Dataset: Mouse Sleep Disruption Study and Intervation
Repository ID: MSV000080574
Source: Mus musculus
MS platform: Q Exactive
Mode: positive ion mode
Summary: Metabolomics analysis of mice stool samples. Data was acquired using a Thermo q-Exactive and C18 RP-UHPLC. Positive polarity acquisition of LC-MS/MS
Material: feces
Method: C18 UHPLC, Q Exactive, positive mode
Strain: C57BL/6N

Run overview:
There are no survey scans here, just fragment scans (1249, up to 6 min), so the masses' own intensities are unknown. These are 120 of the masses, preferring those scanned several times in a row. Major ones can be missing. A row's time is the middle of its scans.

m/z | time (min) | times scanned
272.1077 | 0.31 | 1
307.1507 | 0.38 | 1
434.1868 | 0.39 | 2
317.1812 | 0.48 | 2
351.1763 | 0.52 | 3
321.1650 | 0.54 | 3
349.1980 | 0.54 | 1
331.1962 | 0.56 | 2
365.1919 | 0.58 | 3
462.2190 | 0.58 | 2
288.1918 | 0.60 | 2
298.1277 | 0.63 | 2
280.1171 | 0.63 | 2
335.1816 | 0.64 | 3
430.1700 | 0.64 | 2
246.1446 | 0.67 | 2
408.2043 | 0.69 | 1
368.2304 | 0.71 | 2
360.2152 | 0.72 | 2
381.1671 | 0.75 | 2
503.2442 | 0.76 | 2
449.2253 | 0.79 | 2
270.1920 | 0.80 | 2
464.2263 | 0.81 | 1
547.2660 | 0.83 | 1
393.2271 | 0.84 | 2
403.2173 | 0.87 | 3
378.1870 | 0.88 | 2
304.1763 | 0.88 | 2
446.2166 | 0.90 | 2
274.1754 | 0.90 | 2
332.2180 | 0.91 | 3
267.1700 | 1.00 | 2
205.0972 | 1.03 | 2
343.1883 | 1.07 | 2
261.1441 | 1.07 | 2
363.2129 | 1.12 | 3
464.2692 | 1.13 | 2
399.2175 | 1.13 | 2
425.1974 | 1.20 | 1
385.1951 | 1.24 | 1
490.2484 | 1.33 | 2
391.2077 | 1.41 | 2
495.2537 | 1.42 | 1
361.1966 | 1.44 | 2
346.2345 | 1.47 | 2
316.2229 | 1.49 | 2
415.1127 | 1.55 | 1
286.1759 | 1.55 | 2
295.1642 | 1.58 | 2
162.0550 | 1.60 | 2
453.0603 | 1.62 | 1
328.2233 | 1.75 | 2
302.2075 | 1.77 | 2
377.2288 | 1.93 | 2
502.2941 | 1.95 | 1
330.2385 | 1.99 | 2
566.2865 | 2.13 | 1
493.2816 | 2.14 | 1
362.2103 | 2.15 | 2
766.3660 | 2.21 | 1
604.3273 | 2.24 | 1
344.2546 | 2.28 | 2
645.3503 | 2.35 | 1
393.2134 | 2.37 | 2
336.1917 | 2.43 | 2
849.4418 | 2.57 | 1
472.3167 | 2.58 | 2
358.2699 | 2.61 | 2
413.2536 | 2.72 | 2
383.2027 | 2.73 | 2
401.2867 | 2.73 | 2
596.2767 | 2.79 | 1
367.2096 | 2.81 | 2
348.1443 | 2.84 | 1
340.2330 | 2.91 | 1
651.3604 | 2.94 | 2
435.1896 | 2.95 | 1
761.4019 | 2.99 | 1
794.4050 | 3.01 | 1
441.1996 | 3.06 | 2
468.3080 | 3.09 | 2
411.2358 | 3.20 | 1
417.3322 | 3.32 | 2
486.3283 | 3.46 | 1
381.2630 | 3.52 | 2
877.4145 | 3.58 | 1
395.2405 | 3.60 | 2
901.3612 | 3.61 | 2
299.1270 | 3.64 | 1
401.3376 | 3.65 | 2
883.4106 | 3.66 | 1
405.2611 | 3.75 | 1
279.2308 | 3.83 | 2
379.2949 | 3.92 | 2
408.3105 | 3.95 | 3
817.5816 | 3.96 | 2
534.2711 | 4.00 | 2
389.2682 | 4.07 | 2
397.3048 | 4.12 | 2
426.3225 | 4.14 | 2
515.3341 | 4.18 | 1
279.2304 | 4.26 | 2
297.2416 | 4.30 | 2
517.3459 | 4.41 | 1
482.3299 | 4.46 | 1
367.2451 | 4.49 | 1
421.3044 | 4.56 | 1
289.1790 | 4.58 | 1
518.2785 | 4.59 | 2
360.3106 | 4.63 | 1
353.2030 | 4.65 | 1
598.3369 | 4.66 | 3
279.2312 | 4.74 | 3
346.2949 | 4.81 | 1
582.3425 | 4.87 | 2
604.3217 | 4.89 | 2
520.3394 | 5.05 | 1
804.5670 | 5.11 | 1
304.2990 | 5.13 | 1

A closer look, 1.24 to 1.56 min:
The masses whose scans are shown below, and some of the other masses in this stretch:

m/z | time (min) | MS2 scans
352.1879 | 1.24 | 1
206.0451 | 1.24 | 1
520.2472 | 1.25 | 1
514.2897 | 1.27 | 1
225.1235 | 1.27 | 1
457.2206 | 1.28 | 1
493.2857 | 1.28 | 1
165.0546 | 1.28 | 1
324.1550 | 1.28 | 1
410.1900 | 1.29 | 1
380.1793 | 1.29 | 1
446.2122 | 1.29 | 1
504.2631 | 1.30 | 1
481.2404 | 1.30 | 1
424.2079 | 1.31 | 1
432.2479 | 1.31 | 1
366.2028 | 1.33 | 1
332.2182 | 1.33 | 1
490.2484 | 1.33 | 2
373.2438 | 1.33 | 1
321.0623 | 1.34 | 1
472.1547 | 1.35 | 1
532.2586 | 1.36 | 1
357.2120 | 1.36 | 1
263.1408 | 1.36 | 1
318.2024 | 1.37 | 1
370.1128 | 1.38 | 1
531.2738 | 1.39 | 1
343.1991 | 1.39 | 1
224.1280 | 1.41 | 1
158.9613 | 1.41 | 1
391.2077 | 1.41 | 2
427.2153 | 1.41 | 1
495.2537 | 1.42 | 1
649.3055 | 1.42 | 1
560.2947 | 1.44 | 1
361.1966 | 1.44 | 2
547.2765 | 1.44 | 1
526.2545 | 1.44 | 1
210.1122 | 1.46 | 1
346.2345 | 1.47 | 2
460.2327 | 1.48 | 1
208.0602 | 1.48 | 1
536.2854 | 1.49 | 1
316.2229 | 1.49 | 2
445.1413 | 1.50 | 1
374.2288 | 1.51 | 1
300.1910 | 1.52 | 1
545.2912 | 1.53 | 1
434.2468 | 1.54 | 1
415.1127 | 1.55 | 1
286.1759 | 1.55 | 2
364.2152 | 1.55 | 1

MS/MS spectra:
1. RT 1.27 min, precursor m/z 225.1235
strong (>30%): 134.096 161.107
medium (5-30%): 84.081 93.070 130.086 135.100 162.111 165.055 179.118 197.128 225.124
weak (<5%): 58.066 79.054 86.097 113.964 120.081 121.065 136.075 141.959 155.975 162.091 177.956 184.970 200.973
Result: Ion C11H17N2O3+, likely [M+H]+ of C11H16N2O3; structure open. Confidence 0.81.
Assigned peaks: 84.081 C5H10N+; 93.070 C7H9+; 121.065 C8H9O+; 130.086 C6H12NO2+; 134.096 C9H12N+; 136.075 C8H10NO+; 161.107 C10H13N2+; 165.055 C9H9O3+; 179.118 C10H15N2O+; 197.128 C10H17N2O2+; 225.124 precursor
Candidates for C11H16N2O3 [M+H]+, with the chance of each: 2-amino-6-(2-formylpyrrol-1-yl)hexanoic acid, NC(CCCCn1cccc1C=O)C(=O)O 0.20; O=CNC(CCCCn1cccc1)C(=O)O (in silico) 0.05; none of these 0.75

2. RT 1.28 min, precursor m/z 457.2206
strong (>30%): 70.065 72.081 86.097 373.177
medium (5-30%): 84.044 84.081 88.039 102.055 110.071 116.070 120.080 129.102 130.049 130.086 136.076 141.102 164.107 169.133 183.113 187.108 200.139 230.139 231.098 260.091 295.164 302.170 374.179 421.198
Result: Ion formula probably C21H33N2O9+. This scan alone may not settle the call. Confidence 0.73.
Assigned peaks: 70.065 C4H8N+; 72.081 C4H10N+; 84.044 C4H6NO+; 84.081 C5H10N+; 86.097 C5H12N+; 88.039 C3H6NO2+; 102.055 C4H8NO2+; 116.070 C5H10NO2+; 130.049 C5H8NO3+; 130.086 C6H12NO2+; 136.076 C8H10NO+; 141.102 C7H13N2O+; 164.107 C10H14NO+; 169.133 C9H17N2O+; 183.113 C9H15N2O2+; 187.108 C8H15N2O3+; 230.139 C11H20NO4+; 231.098 C9H15N2O5+; 295.164 C15H23N2O4+; 373.177 C20H25N2O5+; 421.198 C21H29N2O7+

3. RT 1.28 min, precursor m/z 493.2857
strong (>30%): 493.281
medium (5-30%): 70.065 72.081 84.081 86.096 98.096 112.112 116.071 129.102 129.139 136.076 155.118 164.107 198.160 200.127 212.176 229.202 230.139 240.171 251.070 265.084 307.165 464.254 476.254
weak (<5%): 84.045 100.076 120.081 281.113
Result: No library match. Ranked ion formulas (unconfirmed): C21H41N4O9+, score 0.08. Small ions: 129.139 C7H17N2+, 116.071 C5H10NO2+, 112.112 C7H14N+, 98.096 C6H12N+, 86.096 C5H12N+, 84.081 C5H10N+, 84.045 C4H6NO+, 72.081 C4H10N+, 70.065 C4H8N+. Commonly read as 86.096 (leucine or isoleucine immonium), 84.081 (lysine or pipecolate immonium), 70.065 (proline immonium), though other structures fit.

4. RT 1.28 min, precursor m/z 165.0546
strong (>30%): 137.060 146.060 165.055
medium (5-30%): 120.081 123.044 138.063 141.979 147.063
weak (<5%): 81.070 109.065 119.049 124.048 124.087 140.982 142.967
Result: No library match. Formula: undetermined. Neutral losses: CO to 137.060, C2H2O to 123.044.

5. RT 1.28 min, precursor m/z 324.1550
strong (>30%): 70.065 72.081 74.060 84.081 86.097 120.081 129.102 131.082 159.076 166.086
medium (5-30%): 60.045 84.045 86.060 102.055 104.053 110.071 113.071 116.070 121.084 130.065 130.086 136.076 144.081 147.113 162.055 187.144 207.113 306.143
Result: [M+H]+ of C15H21N3O5; probably Ala-Ser-Phe, CC(N)C(=O)NC(CO)C(=O)NC(Cc1ccccc1)C(=O)O or a near isomer. Confidence 0.74.
Assigned peaks: 60.045 C2H6NO+; 70.065 C4H8N+; 72.081 C4H10N+; 74.060 C3H8NO+; 84.045 C4H6NO+; 84.081 C5H10N+; 86.060 C4H8NO+; 86.097 C5H12N+; 102.055 C4H8NO2+; 110.071 C5H8N3+; 113.071 C5H9N2O+; 116.070 C5H10NO2+; 130.065 C9H8N+; 130.086 C6H12NO2+; 131.082 C5H11N2O2+; 136.076 C8H10NO+; 144.081 C10H10N+; 147.113 C6H15N2O2+; 159.076 C6H11N2O3+; 162.055 C9H8NO2+; 166.086 C9H12NO2+; 187.144 C9H19N2O2+; 207.113 C11H15N2O2+; 306.143 C15H20N3O4+

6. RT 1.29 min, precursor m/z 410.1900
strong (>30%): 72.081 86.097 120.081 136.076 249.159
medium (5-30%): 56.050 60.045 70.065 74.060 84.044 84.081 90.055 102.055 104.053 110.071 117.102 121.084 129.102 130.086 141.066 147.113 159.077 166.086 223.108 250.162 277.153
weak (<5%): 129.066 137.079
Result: Ion C19H28N3O7+, likely [M+H]+ of C19H27N3O7; structure open. Confidence 0.93.
Assigned peaks: 56.050 C3H6N+; 60.045 C2H6NO+; 70.065 C4H8N+; 72.081 C4H10N+; 74.060 C3H8NO+; 84.044 C4H6NO+; 84.081 C5H10N+; 86.097 C5H12N+; 90.055 C3H8NO2+; 102.055 C4H8NO2+; 110.071 C5H8N3+; 117.102 C5H13N2O+; 129.066 C5H9N2O2+; 130.086 C6H12NO2+; 136.076 C8H10NO+; 141.066 C6H9N2O2+; 147.113 C6H15N2O2+; 159.077 C6H11N2O3+; 166.086 C9H12NO2+; 223.108 C11H15N2O3+; 249.159 C14H21N2O2+
Candidates for C19H27N3O7 [M+H]+, with the chance of each: Leu-Tyr-Asp, CC(C)CC(N)C(=O)NC(Cc1ccc(O)cc1)C(=O)NC(CC(=O)O)C(=O)O 0.25; Ile-Tyr-Asp, CCC(C)C(N)C(=O)NC(Cc1ccc(O)cc1)C(=O)NC(CC(=O)O)C(=O)O 0.06; none of these 0.69

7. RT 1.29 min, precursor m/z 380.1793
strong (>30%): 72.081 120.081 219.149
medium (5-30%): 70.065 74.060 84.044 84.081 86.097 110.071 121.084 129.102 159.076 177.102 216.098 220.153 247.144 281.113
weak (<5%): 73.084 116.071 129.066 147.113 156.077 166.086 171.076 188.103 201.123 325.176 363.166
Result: [M+H]+ of C18H25N3O6; probably Val-Phe-Asp, CC(C)C(N)C(=O)NC(Cc1ccccc1)C(=O)NC(CC(=O)O)C(=O)O or a near isomer. Confidence 0.70.
Assigned peaks: 70.065 C4H8N+; 72.081 C4H10N+; 74.060 C3H8NO+; 84.044 C4H6NO+; 84.081 C5H10N+; 86.097 C5H12N+; 110.071 C5H8N3+; 129.066 C5H9N2O2+; 159.076 C6H11N2O3+; 177.102 C10H13N2O+; 216.098 C8H14N3O4+; 219.149 C13H19N2O+; 247.144 C14H19N2O2+; 281.113 C13H17N2O5+

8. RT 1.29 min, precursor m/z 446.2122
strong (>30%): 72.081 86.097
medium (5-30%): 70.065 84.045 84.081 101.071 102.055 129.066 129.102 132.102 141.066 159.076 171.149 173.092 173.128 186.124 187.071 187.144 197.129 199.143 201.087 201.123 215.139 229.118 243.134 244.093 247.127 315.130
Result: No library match. Ranked ion formulas (unconfirmed): C19H32N3O9+, score 0.17. Neutral losses: C8H13NO5 to 243.134. Small ions: 159.076 C6H11N2O3+, 129.066 C5H9N2O2+, 102.055 C4H8NO2+, 101.071 C4H9N2O+, 86.097 C5H12N+, 84.081 C5H10N+, 84.045 C4H6NO+, 72.081 C4H10N+, 70.065 C4H8N+. Commonly read as 86.097 (leucine or isoleucine immonium), 70.065 (proline immonium), though other structures fit.

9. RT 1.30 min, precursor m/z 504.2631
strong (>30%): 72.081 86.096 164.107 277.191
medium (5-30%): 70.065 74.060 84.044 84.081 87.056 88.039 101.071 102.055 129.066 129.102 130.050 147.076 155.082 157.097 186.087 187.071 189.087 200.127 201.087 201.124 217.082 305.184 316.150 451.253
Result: Ion formula probably C21H38N5O9+. Confidence 0.69.
Assigned peaks: 70.065 C4H8N+; 72.081 C4H10N+; 74.060 C3H8NO+; 84.044 C4H6NO+; 84.081 C5H10N+; 86.096 C5H12N+; 87.056 C3H7N2O+; 88.039 C3H6NO2+; 101.071 C4H9N2O+; 102.055 C4H8NO2+; 129.066 C5H9N2O2+; 130.050 C5H8NO3+; 147.076 C5H11N2O3+; 155.082 C7H11N2O2+; 157.097 C7H13N2O2+; 164.107 C10H14NO+; 186.087 C7H12N3O3+; 187.071 C7H11N2O4+; 189.087 C7H13N2O4+; 201.087 C8H13N2O4+; 201.124 C9H17N2O3+; 217.082 C8H13N2O5+; 277.191 C16H25N2O2+; 316.150 C13H22N3O6+

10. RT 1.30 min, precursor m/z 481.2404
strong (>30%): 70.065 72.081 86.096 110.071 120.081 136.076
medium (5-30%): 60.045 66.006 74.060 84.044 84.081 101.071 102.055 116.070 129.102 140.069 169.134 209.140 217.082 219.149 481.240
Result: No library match. Formula: undetermined. Small ions: 169.134 C9H17N2O+, 116.070 C5H10NO2+, 102.055 C4H8NO2+, 101.071 C4H9N2O+, 86.096 C5H12N+, 84.081 C5H10N+, 84.044 C4H6NO+, 74.060 C3H8NO+, 72.081 C4H10N+, 70.065 C4H8N+, 60.045 C2H6NO+. Commonly read as 86.096 (leucine or isoleucine immonium), 84.081 (lysine or pipecolate immonium), 70.065 (proline immonium), though other structures fit.

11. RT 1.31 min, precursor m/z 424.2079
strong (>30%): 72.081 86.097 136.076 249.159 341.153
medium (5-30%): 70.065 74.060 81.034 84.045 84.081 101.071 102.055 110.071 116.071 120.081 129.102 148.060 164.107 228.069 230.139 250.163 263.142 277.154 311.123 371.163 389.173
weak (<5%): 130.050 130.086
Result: [M+H]+ of C20H29N3O7; a weak lead is Ile-Tyr-Glu, CCC(C)C(N)C(=O)NC(Cc1ccc(O)cc1)C(=O)NC(CCC(=O)O)C(=O)O or something close to it. Confidence 0.52. Likely class: Polypeptides. This scan alone may not settle the call.
Assigned peaks: 70.065 C4H8N+; 72.081 C4H10N+; 74.060 C3H8NO+; 81.034 C5H5O+; 84.045 C4H6NO+; 84.081 C5H10N+; 86.097 C5H12N+; 101.071 C4H9N2O+; 102.055 C4H8NO2+; 110.071 C5H8N3+; 116.071 C5H10NO2+; 130.050 C5H8NO3+; 136.076 C8H10NO+; 148.060 C5H10NO4+; 164.107 C10H14NO+; 230.139 C11H20NO4+; 249.159 C14H21N2O2+; 277.154 C15H21N2O3+; 311.123 C14H19N2O6+; 389.173 C20H25N2O6+
Candidates for C20H29N3O7 [M+H]+, with the chance of each: Ile-Tyr-Glu, CCC(C)C(N)C(=O)NC(Cc1ccc(O)cc1)C(=O)NC(CCC(=O)O)C(=O)O 0.39; Leu-Tyr-Glu, CC(C)CC(N)C(=O)NC(Cc1ccc(O)cc1)C(=O)NC(CCC(=O)O)C(=O)O 0.07; none of these 0.54

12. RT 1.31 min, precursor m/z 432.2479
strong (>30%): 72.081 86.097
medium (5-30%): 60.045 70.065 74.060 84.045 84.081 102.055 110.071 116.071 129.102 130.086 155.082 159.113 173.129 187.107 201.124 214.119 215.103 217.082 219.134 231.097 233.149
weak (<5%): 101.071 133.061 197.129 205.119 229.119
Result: Ion formula probably C18H34N5O7+. This scan alone may not settle the call. Confidence 0.78.
Assigned peaks: 60.045 C2H6NO+; 70.065 C4H8N+; 72.081 C4H10N+; 74.060 C3H8NO+; 84.045 C4H6NO+; 84.081 C5H10N+; 86.097 C5H12N+; 102.055 C4H8NO2+; 110.071 C5H8N3+; 116.071 C5H10NO2+; 130.086 C6H12NO2+; 155.082 C7H11N2O2+; 159.113 C7H15N2O2+; 173.129 C8H17N2O2+; 187.107 C8H15N2O3+; 197.129 C10H17N2O2+; 201.124 C9H17N2O3+; 205.119 C8H17N2O4+; 214.119 C9H16N3O3+; 215.103 C9H15N2O4+; 217.082 C8H13N2O5+; 219.134 C9H19N2O4+; 229.119 C10H17N2O4+; 231.097 C9H15N2O5+; 233.149 C10H21N2O4+

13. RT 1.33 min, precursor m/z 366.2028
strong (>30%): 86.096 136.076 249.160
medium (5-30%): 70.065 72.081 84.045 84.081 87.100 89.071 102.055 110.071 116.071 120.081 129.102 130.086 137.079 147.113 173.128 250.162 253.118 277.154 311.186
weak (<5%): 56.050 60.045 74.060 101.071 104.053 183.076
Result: [M+H]+ of C18H27N3O5; a weak lead is Tyr-Ile-Ala, CCC(C)C(NC(=O)C(N)Cc1ccc(O)cc1)C(=O)NC(C)C(=O)O or something close to it. Confidence 0.51.
Assigned peaks: 56.050 C3H6N+; 60.045 C2H6NO+; 70.065 C4H8N+; 72.081 C4H10N+; 74.060 C3H8NO+; 84.045 C4H6NO+; 84.081 C5H10N+; 86.096 C5H12N+; 89.071 C3H9N2O+; 102.055 C4H8NO2+; 110.071 C5H8N3+; 116.071 C5H10NO2+; 130.086 C6H12NO2+; 136.076 C8H10NO+; 147.113 C6H15N2O2+; 173.128 C8H17N2O2+; 183.076 C8H11N2O3+; 249.160 C14H21N2O2+; 253.118 C12H17N2O4+; 277.154 C15H21N2O3+; 311.186 C17H27O5+

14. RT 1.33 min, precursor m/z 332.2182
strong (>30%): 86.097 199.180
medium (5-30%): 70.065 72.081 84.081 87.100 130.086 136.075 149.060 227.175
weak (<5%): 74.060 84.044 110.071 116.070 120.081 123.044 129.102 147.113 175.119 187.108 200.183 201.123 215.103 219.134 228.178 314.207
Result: Ion C15H30N3O5+, likely [M+H]+ of C15H29N3O5; structure open. Confidence 0.96.
Assigned peaks: 70.065 C4H8N+; 72.081 C4H10N+; 84.081 C5H10N+; 86.097 C5H12N+; 130.086 C6H12NO2+; 136.075 C8H10NO+; 149.060 C9H9O2+; 199.180 C11H23N2O+; 219.134 C9H19N2O4+; 227.175 C12H23N2O2+
Candidates for C15H29N3O5 [M+H]+, with the chance of each: Leu-Leu-Ser, CC(C)CC(N)C(=O)NC(CC(C)C)C(=O)NC(CO)C(=O)O 0.15; Ile-Leu-Ser, CCC(C)C(N)C(=O)NC(CC(C)C)C(=O)NC(CO)C(=O)O 0.07; Leu-Ile-Ser, CCC(C)C(NC(=O)C(N)CC(C)C)C(=O)NC(CO)C(=O)O 0.06; none of these 0.72

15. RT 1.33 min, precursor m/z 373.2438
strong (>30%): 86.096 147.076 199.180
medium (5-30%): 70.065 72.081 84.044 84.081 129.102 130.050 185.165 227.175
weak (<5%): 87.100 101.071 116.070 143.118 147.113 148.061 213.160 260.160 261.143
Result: [M+H]+ of C17H32N4O5; a weak lead is Ile-Ile-Gln, CCC(C)C(N)C(=O)NC(C(=O)NC(CCC(N)=O)C(=O)O)C(C)CC or something close to it. Confidence 0.52.
Assigned peaks: 70.065 C4H8N+; 72.081 C4H10N+; 84.044 C4H6NO+; 84.081 C5H10N+; 86.096 C5H12N+; 130.050 C5H8NO3+; 147.076 C5H11N2O3+; 148.061 C5H10NO4+; 185.165 C10H21N2O+; 199.180 C11H23N2O+; 227.175 C12H23N2O2+
Candidates for C17H32N4O5 [M+H]+, with the chance of each: Ile-Ile-Gln, CCC(C)C(N)C(=O)NC(C(=O)NC(CCC(N)=O)C(=O)O)C(C)CC 0.12; Ile-Leu-Gln, CCC(C)C(N)C(=O)NC(CC(C)C)C(=O)NC(CCC(N)=O)C(=O)O 0.04; Leu-Leu-Gln, CC(C)CC(N)C(=O)NC(CC(C)C)C(=O)NC(CCC(N)=O)C(=O)O 0.03; none of these 0.81

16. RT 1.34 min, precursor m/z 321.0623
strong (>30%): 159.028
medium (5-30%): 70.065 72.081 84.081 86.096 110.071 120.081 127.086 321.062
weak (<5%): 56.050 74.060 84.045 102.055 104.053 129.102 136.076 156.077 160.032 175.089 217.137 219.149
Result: [M+Na]+ of C11H14N4O4S; a weak lead is 5'-Methylthioinosine, CSCC1OC(n2cnc3c(=O)[nH]cnc32)C(O)C1O or something close to it. Confidence 0.56.
Assigned peaks: 70.065 C4H8N+; 72.081 C4H10N+; 84.081 C5H10N+; 86.096 C5H12N+; 110.071 C5H8N3+; 127.086 C6H11N2O+; 159.028 C5H4N4NaO+; 321.062 precursor
Candidates for C11H14N4O4S [M+Na]+, with the chance of each: 5'-Methylthioinosine, CSCC1OC(n2cnc3c(=O)[nH]cnc32)C(O)C1O 0.24; CC1(n2cnc3c(=O)[nH]cnc32)OC(CO)C(O)C1S 0.06; none of these 0.70

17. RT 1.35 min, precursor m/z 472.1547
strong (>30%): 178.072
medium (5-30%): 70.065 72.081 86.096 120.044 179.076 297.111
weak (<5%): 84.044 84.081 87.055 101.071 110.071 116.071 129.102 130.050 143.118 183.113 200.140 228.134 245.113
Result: [M+H]+ of C20H21N7O7; best candidate, uncertain: 10-Formyldihydrofolate, Nc1nc2c(c(=O)[nH]1)N=C(CN(C=O)c1ccc(C(=O)NC(CCC(=O)O)C(=O)O)cc1)CN2. Confidence 0.67.
Assigned peaks: 70.065 C4H8N+; 72.081 C4H10N+; 84.081 C5H10N+; 86.096 C5H12N+; 110.071 C5H8N3+; 116.071 C5H10NO2+; 120.044 C7H6NO+; 178.072 C7H8N5O+
Candidates for C20H21N7O7 [M+H]+, with the chance of each: 10-Formyldihydrofolate, Nc1nc2c(c(=O)[nH]1)N=C(CN(C=O)c1ccc(C(=O)NC(CCC(=O)O)C(=O)O)cc1)CN2 0.67; Nc1nc2c(c(=O)[nH]1)N=C(CNc1ccc(C(=O)NC(CCC(=O)OC=O)C(=O)O)cc1)CN2 0.07; Nc1nc2c(c(=O)[nH]1)N(C=O)C(CNc1ccc(C(=O)NC(CCC(=O)O)C(=O)O)cc1)C=N2 0.05; Nc1nc2c(c(=O)[nH]1)N=C(CNc1ccc(C(=O)N(C=O)C(CCC(=O)O)C(=O)O)cc1)CN2 0.04; none of these 0.17

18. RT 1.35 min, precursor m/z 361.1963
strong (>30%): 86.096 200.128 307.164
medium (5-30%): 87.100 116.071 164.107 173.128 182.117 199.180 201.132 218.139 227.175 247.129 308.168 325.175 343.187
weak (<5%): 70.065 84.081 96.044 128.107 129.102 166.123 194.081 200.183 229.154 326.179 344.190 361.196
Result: Ion C16H29N2O7+, likely [M+H]+ of C16H28N2O7; structure open. Confidence 0.90.
Assigned peaks: 84.081 C5H10N+; 86.096 C5H12N+; 116.071 C5H10NO2+; 164.107 C10H14NO+; 173.128 C8H17N2O2+; 182.117 C10H16NO2+; 199.180 C11H23N2O+; 200.128 C10H18NO3+; 218.139 C10H20NO4+; 227.175 C12H23N2O2+; 229.154 C11H21N2O3+; 247.129 C10H19N2O5+; 307.164 C16H23N2O4+; 325.175 C16H25N2O5+; 343.187 C16H27N2O6+; 361.196 precursor

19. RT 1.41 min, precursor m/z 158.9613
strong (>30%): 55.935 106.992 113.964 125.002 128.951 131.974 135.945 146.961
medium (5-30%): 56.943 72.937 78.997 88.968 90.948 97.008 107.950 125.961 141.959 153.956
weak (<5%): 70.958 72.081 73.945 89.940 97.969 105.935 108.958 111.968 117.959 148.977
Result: Reads as salt cluster ion. Confidence 0.80.

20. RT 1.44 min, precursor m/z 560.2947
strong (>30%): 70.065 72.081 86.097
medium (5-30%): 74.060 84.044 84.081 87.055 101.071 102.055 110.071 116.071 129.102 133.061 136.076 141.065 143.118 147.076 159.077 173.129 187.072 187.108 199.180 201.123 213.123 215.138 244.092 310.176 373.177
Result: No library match. Formula: undetermined. Small ions: 147.076 C5H11N2O3+, 141.065 C6H9N2O2+, 116.071 C5H10NO2+, 102.055 C4H8NO2+, 101.071 C4H9N2O+, 87.055 C3H7N2O+, 86.097 C5H12N+, 84.081 C5H10N+, 84.044 C4H6NO+, 74.060 C3H8NO+, 72.081 C4H10N+, 70.065 C4H8N+. Commonly read as 86.097 (leucine or isoleucine immonium), 84.081 (lysine or pipecolate immonium), 84.044 (glutamate or glutamine fragment), though other structures fit.

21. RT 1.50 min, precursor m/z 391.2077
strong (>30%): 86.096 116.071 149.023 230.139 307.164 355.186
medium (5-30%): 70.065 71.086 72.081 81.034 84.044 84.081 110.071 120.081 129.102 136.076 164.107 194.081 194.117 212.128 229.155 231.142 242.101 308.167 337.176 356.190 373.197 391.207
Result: Ion C17H31N2O8+, likely [M+H]+ of C17H30N2O8; structure open. This scan alone may not settle the call. Confidence 0.89.
Assigned peaks: 70.065 C4H8N+; 71.086 C5H11+; 72.081 C4H10N+; 81.034 C5H5O+; 84.044 C4H6NO+; 84.081 C5H10N+; 86.096 C5H12N+; 116.071 C5H10NO2+; 136.076 C8H10NO+; 149.023 C8H5O3+; 164.107 C10H14NO+; 194.081 C10H12NO3+; 194.117 C11H16NO2+; 212.128 C11H18NO3+; 229.155 C11H21N2O3+; 230.139 C11H20NO4+; 242.101 C11H16NO5+; 307.164 C16H23N2O4+; 337.176 C17H25N2O5+; 355.186 C17H27N2O6+; 373.197 C17H29N2O7+; 391.207 precursor
Candidates for C17H30N2O8 [M+H]+, with the chance of each: CC(C)CC(NCC(=O)C(O)C(O)C(O)CO)C(=O)N1CCCC1C(=O)O (in silico) 0.12; none of these 0.88

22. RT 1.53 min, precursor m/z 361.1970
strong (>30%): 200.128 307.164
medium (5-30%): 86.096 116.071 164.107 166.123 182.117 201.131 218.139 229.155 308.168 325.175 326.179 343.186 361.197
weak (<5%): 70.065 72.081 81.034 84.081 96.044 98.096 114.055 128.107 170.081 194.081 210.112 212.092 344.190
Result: Ion C16H29N2O7+, likely [M+H]+ of C16H28N2O7; structure open. Confidence 0.78.
Assigned peaks: 70.065 C4H8N+; 86.096 C5H12N+; 116.071 C5H10NO2+; 164.107 C10H14NO+; 166.123 C10H16NO+; 182.117 C10H16NO2+; 194.081 C10H12NO3+; 200.128 C10H18NO3+; 210.112 C11H16NO3+; 218.139 C10H20NO4+; 229.155 C11H21N2O3+; 307.164 C16H23N2O4+; 325.175 C16H25N2O5+; 343.186 C16H27N2O6+; 361.197 precursor

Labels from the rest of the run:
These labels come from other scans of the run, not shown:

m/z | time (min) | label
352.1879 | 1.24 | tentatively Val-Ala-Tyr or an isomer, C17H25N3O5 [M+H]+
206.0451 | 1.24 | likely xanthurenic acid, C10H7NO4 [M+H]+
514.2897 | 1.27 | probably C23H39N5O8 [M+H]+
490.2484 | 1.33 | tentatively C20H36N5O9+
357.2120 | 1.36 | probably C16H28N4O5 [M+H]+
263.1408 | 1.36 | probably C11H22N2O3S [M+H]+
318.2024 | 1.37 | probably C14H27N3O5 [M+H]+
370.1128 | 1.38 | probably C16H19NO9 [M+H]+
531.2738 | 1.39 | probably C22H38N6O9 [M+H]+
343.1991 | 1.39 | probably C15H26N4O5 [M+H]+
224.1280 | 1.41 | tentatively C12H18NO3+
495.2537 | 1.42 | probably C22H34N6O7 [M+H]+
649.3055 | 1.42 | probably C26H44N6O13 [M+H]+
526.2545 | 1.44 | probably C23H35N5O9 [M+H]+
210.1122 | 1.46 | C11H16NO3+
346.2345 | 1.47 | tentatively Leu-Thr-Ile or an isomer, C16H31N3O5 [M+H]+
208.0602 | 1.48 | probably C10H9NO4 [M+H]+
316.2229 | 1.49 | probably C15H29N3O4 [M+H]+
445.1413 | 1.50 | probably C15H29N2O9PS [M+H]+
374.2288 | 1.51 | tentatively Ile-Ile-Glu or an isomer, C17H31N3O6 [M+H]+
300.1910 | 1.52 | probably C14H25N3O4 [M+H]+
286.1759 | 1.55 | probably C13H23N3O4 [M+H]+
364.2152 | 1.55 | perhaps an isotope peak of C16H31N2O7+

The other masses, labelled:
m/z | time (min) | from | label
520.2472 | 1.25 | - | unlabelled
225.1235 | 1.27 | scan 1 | probably C11H16N2O3 [M+H]+
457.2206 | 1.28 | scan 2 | tentatively C21H33N2O9+
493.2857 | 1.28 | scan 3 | unlabelled
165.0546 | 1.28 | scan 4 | unlabelled
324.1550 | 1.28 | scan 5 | likely Ala-Ser-Phe or an isomer, C15H21N3O5 [M+H]+
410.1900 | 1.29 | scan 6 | probably C19H27N3O7 [M+H]+
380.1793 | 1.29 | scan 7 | likely Val-Phe-Asp or an isomer, C18H25N3O6 [M+H]+
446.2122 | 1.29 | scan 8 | unlabelled
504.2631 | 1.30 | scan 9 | tentatively C21H38N5O9+
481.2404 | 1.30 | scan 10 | unlabelled
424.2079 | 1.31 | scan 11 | tentatively Ile-Tyr-Glu or an isomer, C20H29N3O7 [M+H]+
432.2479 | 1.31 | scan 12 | tentatively C18H34N5O7+
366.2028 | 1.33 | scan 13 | tentatively Tyr-Ile-Ala or an isomer, C18H27N3O5 [M+H]+
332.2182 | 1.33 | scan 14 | probably C15H29N3O5 [M+H]+
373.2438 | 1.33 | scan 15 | tentatively Ile-Ile-Gln or an isomer, C17H32N4O5 [M+H]+
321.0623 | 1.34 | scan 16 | tentatively 5'-Methylthioinosine or an isomer, C11H14N4O4S [M+Na]+
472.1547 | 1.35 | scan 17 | tentatively 10-Formyldihydrofolate, C20H21N7O7 [M+H]+
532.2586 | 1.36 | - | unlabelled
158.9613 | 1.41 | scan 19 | probably a salt cluster ion
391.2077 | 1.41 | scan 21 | probably C17H30N2O8 [M+H]+
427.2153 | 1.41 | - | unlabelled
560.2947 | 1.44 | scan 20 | unlabelled
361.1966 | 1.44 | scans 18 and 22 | probably C16H28N2O7 [M+H]+
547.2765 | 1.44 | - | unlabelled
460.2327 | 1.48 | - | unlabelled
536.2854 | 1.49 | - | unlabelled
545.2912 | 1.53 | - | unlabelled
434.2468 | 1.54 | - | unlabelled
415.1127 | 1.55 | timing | probably [2M+H]+ of the molecule that gives 208.0602 (C10H9NO4)

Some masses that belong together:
- At 1.48 min, 2 masses probably come from one molecule, C10H9NO4: 208.0602 [M+H]+ and 415.1127 [2M+H]+.